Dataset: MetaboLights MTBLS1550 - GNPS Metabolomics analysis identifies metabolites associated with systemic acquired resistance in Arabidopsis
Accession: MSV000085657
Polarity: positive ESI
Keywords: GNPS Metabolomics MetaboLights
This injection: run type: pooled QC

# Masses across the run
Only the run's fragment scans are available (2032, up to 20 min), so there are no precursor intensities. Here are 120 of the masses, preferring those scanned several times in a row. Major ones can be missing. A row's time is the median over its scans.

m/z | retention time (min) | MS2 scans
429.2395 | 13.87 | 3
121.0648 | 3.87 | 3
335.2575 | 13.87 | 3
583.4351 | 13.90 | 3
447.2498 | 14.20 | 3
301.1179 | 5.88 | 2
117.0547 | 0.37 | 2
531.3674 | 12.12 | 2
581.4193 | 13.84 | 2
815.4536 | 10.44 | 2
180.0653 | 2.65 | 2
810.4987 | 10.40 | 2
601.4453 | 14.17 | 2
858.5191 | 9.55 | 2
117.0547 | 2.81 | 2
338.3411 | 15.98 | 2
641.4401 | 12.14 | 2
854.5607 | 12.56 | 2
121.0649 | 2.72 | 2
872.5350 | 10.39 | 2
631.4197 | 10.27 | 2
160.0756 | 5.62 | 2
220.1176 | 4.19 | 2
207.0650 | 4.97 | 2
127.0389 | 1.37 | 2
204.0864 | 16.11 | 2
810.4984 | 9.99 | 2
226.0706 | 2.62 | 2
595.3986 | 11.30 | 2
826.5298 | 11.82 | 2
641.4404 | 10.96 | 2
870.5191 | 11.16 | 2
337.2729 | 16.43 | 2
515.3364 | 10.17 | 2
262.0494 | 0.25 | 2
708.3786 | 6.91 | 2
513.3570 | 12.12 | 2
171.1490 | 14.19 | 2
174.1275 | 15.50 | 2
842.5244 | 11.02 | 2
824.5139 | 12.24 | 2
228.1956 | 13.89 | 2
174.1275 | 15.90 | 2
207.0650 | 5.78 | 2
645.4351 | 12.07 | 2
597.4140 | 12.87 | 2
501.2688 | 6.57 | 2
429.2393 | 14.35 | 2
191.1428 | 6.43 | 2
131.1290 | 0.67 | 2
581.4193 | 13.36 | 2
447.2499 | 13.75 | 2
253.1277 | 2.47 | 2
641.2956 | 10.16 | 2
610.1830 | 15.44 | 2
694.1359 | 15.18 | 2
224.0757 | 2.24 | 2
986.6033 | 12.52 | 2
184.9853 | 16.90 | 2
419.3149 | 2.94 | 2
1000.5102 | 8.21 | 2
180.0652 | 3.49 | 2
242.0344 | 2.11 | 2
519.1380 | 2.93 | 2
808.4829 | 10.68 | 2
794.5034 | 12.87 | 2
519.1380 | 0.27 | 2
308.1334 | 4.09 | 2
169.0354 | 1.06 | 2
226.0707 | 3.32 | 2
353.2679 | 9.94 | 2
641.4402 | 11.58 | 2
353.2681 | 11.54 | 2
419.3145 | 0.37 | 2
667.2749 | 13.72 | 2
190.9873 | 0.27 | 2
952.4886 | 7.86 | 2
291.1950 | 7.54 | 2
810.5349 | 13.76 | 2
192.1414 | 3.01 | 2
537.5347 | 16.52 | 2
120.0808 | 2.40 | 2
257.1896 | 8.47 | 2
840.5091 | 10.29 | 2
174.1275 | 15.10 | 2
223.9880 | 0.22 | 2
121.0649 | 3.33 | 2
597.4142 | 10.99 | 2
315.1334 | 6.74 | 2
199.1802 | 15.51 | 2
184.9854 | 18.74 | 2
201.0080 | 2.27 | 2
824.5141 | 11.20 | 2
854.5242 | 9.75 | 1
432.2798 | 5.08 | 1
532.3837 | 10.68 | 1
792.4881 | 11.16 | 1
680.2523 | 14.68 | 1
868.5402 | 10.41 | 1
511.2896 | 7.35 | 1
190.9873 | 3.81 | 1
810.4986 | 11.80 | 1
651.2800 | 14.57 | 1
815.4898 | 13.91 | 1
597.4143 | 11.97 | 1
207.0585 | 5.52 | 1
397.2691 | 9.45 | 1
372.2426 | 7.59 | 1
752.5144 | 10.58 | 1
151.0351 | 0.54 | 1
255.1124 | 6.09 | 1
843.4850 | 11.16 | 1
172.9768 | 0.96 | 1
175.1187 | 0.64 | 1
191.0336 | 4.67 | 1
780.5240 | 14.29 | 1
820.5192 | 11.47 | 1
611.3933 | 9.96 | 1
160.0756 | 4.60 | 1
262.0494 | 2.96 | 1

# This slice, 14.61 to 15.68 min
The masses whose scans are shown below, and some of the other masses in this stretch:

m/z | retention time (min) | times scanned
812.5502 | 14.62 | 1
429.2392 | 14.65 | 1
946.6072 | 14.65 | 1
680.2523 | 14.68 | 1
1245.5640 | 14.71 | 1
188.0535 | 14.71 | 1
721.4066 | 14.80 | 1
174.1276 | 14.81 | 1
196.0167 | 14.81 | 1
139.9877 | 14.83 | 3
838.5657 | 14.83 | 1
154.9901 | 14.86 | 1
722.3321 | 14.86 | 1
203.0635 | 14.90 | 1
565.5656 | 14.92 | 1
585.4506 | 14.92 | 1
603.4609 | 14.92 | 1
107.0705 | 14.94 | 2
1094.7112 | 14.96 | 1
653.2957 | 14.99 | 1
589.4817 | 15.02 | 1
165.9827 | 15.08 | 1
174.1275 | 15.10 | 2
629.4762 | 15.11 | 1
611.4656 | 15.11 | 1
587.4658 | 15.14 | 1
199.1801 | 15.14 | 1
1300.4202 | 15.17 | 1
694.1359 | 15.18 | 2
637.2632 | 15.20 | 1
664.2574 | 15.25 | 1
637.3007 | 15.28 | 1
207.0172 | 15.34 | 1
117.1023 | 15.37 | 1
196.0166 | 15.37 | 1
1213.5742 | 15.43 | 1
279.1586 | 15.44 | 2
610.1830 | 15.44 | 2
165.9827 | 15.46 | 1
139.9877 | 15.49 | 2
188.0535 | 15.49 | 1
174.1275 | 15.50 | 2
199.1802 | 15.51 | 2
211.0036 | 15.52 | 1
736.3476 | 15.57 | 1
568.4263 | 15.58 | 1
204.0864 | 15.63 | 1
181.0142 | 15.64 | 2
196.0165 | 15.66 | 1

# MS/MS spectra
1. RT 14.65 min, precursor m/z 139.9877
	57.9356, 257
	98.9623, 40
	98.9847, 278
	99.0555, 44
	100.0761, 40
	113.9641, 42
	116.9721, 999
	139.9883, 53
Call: Reads as inorganic or metal-containing ion. A better scan would help confirm this.

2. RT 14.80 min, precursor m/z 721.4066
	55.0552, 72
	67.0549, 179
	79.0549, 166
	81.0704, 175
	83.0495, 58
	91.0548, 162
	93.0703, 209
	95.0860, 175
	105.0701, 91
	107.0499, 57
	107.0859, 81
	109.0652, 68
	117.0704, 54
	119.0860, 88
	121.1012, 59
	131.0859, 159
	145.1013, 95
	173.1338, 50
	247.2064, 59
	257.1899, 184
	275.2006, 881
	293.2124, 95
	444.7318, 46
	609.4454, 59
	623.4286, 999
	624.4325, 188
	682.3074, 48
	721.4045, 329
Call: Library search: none. No confident formula. Small ions: 145.1013 C11H13+, 131.0859 C10H11+, 121.1012 C9H13+, 119.0860 C9H11+, 117.0704 C9H9+, 109.0652 C7H9O+, 107.0859 C8H11+, 107.0499 C7H7O+, 105.0701 C8H9+, 95.0860 C7H11+, 93.0703 C7H9+, 91.0548 C7H7+, 83.0495 C5H7O+, 81.0704 C6H9+, 79.0549 C6H7+, 67.0549 C5H7+.

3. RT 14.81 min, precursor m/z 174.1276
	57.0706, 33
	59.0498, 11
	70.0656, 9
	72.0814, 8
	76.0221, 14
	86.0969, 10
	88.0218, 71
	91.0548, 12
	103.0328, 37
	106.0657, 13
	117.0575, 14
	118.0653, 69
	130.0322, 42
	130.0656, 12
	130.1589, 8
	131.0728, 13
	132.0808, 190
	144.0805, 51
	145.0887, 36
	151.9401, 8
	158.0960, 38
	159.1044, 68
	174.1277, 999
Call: Likely 2,2,4-Trimethyl-1,2-dihydroquinoline, CC1=CC(C)(C)Nc2ccccc21 (C12H15N, [M+H]+). Class: Quinolines and derivatives.
Candidates for C12H15N [M+H]+, with the chance of each:
  2,2,4-Trimethyl-1,2-dihydroquinoline, CC1=CC(C)(C)Nc2ccccc21 (0.84)
  not listed (0.16)
Peak formulas, by exact mass:
  m/z 57.0706 C4H9+
  m/z 70.0656 C4H8N+
  m/z 72.0814 C4H10N+
  m/z 86.0969 C5H12N+ (C7H4 lost)
  m/z 91.0548 C7H7+ (C5H9N lost)
  m/z 106.0657 C7H8N+ (C5H8 lost)
  m/z 118.0653 C8H8N+ (C4H8 lost)
  m/z 130.0656 C9H8N+ (C3H8 lost)
  m/z 132.0808 C9H10N+ (C3H6 lost)
  m/z 144.0805 C10H10N+ (C2H6 lost)
  m/z 145.0887 C10H11N+•
  m/z 158.0960 C11H12N+ (CH4 lost)
  m/z 159.1044 C11H13N+•
  m/z 174.1277 C12H16N+ precursor

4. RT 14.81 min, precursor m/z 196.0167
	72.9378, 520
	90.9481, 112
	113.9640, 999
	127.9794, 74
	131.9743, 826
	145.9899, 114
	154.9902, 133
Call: Reads as inorganic or metal-containing ion.

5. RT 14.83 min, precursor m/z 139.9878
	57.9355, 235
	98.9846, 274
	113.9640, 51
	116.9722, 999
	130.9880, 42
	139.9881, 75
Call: Reads as inorganic or metal-containing ion.

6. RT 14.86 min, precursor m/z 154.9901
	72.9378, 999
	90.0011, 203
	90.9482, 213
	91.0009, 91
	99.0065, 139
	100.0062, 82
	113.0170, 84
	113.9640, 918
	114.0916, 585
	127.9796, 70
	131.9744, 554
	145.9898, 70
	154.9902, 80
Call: Reads as iron adduct ion (FeC4H7N2O+).

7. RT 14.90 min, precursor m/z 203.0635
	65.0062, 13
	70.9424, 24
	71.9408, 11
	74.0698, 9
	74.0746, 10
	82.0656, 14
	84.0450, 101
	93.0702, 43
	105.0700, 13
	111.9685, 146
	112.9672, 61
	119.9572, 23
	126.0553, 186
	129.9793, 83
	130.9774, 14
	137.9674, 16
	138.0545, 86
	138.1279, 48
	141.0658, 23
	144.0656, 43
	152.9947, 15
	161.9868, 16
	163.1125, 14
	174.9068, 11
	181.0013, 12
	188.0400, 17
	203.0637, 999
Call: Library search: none. No confident formula.

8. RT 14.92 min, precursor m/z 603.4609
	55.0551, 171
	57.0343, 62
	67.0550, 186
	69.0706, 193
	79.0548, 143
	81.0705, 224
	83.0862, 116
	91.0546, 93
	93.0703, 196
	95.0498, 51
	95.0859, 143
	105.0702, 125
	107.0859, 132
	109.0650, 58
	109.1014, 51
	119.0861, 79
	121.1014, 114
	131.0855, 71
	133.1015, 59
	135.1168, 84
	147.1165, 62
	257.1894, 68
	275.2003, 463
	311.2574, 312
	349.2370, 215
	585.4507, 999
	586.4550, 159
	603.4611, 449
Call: Ion formula probably C37H63O6+.
Peak formulas, by exact mass:
  m/z 55.0551 C4H7+
  m/z 57.0343 C3H5O+
  m/z 67.0550 C5H7+
  m/z 69.0706 C5H9+
  m/z 79.0548 C6H7+
  m/z 81.0705 C6H9+
  m/z 83.0862 C6H11+
  m/z 91.0546 C7H7+
  m/z 93.0703 C7H9+
  m/z 95.0498 C6H7O+
  m/z 95.0859 C7H11+
  m/z 105.0702 C8H9+
  m/z 107.0859 C8H11+
  m/z 109.0650 C7H9O+
  m/z 109.1014 C8H13+
  m/z 119.0861 C9H11+
  m/z 121.1014 C9H13+
  m/z 131.0855 C10H11+
  m/z 133.1015 C10H13+
  m/z 135.1168 C10H15+
  m/z 147.1165 C11H15+
  m/z 275.2003 C18H27O2+
  m/z 349.2370 C21H33O4+
  m/z 585.4507 C37H61O5+ (H2O lost)
  m/z 603.4611 C37H63O6+ precursor

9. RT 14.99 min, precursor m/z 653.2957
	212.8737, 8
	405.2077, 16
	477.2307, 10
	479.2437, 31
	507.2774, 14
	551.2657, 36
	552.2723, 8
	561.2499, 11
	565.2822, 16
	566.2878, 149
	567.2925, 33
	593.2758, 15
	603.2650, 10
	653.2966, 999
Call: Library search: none. Candidate ion formulas, none certain: C31H50NaO11S+, score 0.48.

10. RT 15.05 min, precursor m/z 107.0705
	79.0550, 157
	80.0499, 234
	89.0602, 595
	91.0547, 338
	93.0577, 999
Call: Ion formula C4H11O3+; adduct and structure open.

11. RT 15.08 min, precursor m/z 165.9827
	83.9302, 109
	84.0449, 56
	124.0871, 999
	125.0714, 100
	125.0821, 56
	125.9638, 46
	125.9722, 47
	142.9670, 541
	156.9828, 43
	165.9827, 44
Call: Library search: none. No confident formula.

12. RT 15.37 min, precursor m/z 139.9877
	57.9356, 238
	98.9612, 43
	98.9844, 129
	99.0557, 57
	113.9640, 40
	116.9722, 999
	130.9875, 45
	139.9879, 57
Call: Reads as inorganic or metal-containing ion. A better scan would help confirm this.

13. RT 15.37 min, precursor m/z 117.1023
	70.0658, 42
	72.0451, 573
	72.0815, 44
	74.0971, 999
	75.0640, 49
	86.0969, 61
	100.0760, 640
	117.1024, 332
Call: Likely 1,1-diethylurea, CCN(CC)C(N)=O (C5H12N2O, [M+H]+). Class: Organic carbonic acids and derivatives.
Candidates for C5H12N2O [M+H]+, with the chance of each:
  1,1-diethylurea, CCN(CC)C(N)=O (0.75)
  not listed (0.25)
Peak formulas, by exact mass:
  m/z 70.0658 C4H8N+ (CH5NO lost)
  m/z 72.0451 C3H6NO+ (C2H7N lost)
  m/z 72.0815 C4H10N+ (CH3NO lost)
  m/z 74.0971 C4H12N+ (HNCO lost)
  m/z 100.0760 C5H10NO+ (NH3 lost)
  m/z 117.1024 C5H13N2O+ precursor

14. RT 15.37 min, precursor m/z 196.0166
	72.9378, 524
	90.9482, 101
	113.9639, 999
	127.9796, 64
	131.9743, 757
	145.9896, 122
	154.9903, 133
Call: Reads as inorganic or metal-containing ion.

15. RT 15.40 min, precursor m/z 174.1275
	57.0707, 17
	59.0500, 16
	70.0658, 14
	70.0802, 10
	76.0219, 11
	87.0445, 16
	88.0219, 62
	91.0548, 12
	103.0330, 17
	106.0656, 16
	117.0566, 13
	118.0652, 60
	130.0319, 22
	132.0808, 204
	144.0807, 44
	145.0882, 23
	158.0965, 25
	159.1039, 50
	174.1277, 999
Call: [M+H]+ of C12H15N; best candidate, uncertain: 2,2,4-Trimethyl-1,2-dihydroquinoline, CC1=CC(C)(C)Nc2ccccc21. Class: Quinolines and derivatives.
Candidates for C12H15N [M+H]+, with the chance of each:
  2,2,4-Trimethyl-1,2-dihydroquinoline, CC1=CC(C)(C)Nc2ccccc21 (0.59)
  not listed (0.41)
Peak formulas, by exact mass:
  m/z 57.0707 C4H9+
  m/z 70.0658 C4H8N+
  m/z 91.0548 C7H7+ (C5H9N lost)
  m/z 106.0656 C7H8N+ (C5H8 lost)
  m/z 118.0652 C8H8N+ (C4H8 lost)
  m/z 132.0808 C9H10N+ (C3H6 lost)
  m/z 144.0807 C10H10N+ (C2H6 lost)
  m/z 145.0882 C10H11N+•
  m/z 158.0965 C11H12N+ (CH4 lost)
  m/z 159.1039 C11H13N+•
  m/z 174.1277 C12H16N+ precursor

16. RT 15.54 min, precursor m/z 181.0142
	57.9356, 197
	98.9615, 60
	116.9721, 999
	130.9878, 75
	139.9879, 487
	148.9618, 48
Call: Reads as inorganic or metal-containing ion.

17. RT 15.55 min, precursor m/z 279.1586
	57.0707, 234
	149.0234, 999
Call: Ion C16H23O4+, likely [M+H]+ of C16H22O4; structure open. Class: Benzene and substituted derivatives.
Peak formulas, by exact mass:
  m/z 57.0707 C4H9+
  m/z 149.0234 C8H5O3+

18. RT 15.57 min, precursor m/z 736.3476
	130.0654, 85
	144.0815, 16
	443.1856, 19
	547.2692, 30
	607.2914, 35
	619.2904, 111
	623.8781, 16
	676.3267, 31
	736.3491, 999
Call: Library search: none. Candidate ion formulas, none certain: C44H50NO9+, score 0.40. Small ions: 144.0815 C10H10N+, 130.0654 C9H8N+.

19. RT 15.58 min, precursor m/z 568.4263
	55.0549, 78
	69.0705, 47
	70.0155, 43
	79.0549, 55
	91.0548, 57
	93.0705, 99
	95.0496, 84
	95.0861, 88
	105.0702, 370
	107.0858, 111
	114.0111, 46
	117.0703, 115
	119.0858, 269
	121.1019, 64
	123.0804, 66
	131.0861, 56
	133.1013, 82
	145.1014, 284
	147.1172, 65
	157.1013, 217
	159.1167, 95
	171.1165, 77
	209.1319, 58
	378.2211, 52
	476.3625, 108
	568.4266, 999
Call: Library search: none. No confident formula. Small ions: 159.1167 C12H15+, 157.1013 C12H13+, 147.1172 C11H15+, 145.1014 C11H13+, 133.1013 C10H13+, 131.0861 C10H11+, 123.0804 C8H11O+, 121.1019 C9H13+, 119.0858 C9H11+, 117.0703 C9H9+, 107.0858 C8H11+, 105.0702 C8H9+, 95.0861 C7H11+, 95.0496 C6H7O+, 93.0705 C7H9+, 91.0548 C7H7+, 79.0549 C6H7+, 69.0705 C5H9+.

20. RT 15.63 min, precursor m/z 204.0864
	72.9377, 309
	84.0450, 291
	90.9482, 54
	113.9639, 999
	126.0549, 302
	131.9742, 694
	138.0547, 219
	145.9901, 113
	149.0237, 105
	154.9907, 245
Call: Ion formula C8H14NO5+; adduct and structure open. Much of the strong signal is not assigned to this ion.

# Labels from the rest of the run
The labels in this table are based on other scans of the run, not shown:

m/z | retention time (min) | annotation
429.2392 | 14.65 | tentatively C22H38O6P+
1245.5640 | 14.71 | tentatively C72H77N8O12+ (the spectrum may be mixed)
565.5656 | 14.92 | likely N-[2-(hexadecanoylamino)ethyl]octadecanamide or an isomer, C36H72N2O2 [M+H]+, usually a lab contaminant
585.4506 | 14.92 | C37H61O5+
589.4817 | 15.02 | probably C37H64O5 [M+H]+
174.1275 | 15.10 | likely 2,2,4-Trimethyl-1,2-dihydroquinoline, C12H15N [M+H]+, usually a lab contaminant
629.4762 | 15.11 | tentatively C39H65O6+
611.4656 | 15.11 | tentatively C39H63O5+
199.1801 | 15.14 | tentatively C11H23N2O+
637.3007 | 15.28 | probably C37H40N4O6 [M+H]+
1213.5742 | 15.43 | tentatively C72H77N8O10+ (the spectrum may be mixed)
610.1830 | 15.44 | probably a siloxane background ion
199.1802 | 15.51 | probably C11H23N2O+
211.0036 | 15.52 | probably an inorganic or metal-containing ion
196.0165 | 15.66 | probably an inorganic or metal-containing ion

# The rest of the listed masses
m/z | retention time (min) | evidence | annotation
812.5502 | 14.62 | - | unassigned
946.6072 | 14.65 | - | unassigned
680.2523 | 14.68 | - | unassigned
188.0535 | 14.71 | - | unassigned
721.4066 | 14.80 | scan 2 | unassigned
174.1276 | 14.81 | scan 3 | likely 2,2,4-Trimethyl-1,2-dihydroquinoline, C12H15N [M+H]+, usually a lab contaminant
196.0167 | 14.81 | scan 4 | probably an inorganic or metal-containing ion
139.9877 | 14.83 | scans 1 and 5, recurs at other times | probably an inorganic or metal-containing ion (perhaps background, or a peak's tail)
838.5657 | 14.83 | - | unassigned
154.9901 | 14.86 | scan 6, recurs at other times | probably an iron adduct ion (perhaps background, or a peak's tail)
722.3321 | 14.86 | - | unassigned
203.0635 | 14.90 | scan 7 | unassigned
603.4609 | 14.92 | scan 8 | tentatively C37H63O6+
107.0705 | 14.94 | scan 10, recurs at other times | probably C4H11O3+ (perhaps background, or a peak's tail)
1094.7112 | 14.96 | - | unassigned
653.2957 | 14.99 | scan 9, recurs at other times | unassigned (perhaps background, or a peak's tail)
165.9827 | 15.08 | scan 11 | unassigned
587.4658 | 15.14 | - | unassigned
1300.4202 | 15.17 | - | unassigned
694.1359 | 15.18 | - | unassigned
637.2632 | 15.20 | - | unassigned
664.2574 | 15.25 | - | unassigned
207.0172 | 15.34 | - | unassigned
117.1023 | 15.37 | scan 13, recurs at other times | likely 1,1-diethylurea, C5H12N2O [M+H]+, usually a lab contaminant (perhaps background, or a peak's tail)
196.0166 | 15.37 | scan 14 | probably an inorganic or metal-containing ion
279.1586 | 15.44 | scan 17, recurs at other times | probably C16H22O4 [M+H]+ (perhaps background, or a peak's tail)
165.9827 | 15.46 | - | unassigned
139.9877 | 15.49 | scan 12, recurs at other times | probably an inorganic or metal-containing ion (perhaps background, or a peak's tail)
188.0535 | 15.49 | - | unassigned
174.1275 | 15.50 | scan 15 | tentatively 2,2,4-Trimethyl-1,2-dihydroquinoline, C12H15N [M+H]+, usually a lab contaminant
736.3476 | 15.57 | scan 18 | unassigned
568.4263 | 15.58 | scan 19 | unassigned
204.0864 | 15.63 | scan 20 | probably C8H14NO5+ (the spectrum may be mixed)
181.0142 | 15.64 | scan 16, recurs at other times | probably an inorganic or metal-containing ion (perhaps background, or a peak's tail)